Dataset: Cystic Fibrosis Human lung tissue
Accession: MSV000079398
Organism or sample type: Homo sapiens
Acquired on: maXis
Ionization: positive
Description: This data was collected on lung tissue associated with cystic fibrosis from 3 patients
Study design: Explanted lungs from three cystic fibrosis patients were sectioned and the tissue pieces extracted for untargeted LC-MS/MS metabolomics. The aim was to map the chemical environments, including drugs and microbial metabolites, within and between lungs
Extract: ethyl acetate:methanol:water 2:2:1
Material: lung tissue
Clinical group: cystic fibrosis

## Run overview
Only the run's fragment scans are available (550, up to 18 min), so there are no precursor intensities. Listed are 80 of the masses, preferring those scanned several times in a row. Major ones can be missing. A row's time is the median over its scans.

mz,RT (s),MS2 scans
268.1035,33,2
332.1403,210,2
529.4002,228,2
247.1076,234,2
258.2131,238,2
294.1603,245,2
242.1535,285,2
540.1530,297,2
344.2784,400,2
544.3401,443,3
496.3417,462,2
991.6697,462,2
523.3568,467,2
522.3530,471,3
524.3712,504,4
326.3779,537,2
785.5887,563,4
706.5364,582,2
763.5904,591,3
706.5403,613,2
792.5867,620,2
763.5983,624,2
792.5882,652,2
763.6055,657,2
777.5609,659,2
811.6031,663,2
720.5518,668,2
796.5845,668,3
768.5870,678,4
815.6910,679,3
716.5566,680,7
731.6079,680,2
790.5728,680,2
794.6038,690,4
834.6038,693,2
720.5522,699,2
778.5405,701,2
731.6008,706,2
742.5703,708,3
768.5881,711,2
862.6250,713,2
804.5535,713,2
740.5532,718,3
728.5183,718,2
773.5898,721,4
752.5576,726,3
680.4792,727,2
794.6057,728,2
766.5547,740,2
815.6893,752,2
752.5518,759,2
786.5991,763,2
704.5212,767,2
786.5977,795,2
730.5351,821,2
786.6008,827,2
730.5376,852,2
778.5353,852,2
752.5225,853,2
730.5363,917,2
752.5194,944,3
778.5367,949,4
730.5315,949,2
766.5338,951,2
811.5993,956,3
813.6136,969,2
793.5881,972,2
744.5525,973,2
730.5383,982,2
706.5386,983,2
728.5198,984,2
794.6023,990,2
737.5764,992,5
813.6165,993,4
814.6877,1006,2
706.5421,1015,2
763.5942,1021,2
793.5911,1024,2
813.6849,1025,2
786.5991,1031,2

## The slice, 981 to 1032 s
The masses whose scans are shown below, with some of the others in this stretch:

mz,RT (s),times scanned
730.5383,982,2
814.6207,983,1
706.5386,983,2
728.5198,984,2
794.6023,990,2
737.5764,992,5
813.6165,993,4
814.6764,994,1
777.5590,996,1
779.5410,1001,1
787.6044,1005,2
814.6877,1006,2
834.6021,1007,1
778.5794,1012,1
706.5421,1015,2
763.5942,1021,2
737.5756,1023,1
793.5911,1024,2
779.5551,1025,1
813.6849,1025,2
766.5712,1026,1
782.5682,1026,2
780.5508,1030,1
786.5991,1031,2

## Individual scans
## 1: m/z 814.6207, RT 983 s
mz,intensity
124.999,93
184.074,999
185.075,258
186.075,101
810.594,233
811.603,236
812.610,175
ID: Ion formula probably C45H86N2O8P+.

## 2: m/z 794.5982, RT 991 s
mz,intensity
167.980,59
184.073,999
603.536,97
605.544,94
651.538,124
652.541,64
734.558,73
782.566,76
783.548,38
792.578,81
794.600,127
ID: Ion formula probably C46H85NO7P+. This scan alone may not settle the call.
Peak formulas, by exact mass:
  794.600 C46H85NO7P+ precursor
  652.541 C39H75NO4P+
  603.536 C39H71O4+

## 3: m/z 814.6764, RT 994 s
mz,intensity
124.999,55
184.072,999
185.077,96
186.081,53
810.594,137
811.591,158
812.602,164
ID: Ion formula probably C47H93NO7P+.

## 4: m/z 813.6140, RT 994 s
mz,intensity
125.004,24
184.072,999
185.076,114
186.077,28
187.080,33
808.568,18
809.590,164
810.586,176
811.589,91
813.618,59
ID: Ion C45H86N2O8P+, likely [M+NH4]+ of C45H82NO8P; structure open.

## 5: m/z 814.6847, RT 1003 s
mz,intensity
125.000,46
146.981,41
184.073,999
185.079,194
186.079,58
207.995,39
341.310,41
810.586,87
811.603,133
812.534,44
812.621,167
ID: Likely the lipid SM 42:2;O2 (C47H93N2O6P, [M+H]+). What was isolated is the M+1 isotope of that ion.

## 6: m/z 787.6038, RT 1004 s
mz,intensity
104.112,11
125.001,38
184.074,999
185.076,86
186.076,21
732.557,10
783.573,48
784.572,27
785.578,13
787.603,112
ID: The ion is C44H85NO8P+. Class: Glycerophospholipids. What was isolated is the M+1 isotope of that ion.

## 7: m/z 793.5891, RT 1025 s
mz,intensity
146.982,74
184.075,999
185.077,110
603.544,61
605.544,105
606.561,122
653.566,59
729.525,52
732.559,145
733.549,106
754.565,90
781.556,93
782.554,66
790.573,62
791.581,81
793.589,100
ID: Ion formula probably C46H83NO7P+. What was isolated is the M+1 isotope of that ion.

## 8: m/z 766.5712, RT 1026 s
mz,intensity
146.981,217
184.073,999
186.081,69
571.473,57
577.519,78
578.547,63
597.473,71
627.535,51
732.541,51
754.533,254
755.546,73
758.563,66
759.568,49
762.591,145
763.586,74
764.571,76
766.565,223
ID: Ion formula probably C44H81NO7P+. Class: Glycerophospholipids.
Peak formulas, by exact mass:
  766.565 C44H81NO7P+ precursor
  627.535 C41H71O4+
  577.519 C37H69O4+
  571.473 C37H63O4+

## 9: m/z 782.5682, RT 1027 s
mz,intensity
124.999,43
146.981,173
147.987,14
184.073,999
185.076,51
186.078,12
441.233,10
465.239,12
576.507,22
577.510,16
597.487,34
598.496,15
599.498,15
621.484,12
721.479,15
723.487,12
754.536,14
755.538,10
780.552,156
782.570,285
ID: Ion formula probably C44H81NO8P+. Class: Glycerophospholipids.

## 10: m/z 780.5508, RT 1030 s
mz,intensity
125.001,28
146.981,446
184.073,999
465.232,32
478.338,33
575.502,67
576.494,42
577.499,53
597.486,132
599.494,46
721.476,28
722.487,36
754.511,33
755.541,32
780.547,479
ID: Ion formula probably C42H80NNaO8P+. Class: Glycerophospholipids.
Peak formulas, by exact mass:
  780.547 C42H80NNaO8P+ precursor
  146.981 C2H5NaO4P+

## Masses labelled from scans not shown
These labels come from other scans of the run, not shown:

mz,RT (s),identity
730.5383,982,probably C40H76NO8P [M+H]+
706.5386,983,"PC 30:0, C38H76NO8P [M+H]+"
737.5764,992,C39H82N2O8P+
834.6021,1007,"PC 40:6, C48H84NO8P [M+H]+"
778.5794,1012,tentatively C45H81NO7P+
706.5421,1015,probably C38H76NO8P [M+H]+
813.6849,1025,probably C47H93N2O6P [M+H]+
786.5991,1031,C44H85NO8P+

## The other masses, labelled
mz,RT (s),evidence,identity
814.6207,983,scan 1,perhaps an isotope peak of C45H86N2O8P+
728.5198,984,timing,probably [M+Na]+ of the molecule that gives 706.5386 (PC 30:0)
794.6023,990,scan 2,tentatively C46H85NO7P+
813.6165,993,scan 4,probably C45H82NO8P [M+NH4]+
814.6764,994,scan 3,tentatively C47H93NO7P+
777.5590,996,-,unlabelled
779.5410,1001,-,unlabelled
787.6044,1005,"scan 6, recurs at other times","perhaps an isotope peak of C44H85NO8P+ (perhaps background, or a peak's tail)"
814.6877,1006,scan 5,perhaps an isotope peak of C47H94N2O6P+
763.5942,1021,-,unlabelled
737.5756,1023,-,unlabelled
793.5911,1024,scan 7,perhaps an isotope peak of C46H83NO7P+
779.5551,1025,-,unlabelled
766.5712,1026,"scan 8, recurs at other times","tentatively C44H81NO7P+ (perhaps background, or a peak's tail)"
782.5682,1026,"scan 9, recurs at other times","tentatively C44H81NO8P+ (perhaps background, or a peak's tail)"
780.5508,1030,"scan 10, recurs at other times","tentatively C42H80NNaO8P+ (perhaps background, or a peak's tail)"

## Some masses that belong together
- At 983 s, 2 masses probably come from one molecule, PC 30:0 (C38H76NO8P): 706.5386 [M+H]+ and 728.5198 [M+Na]+.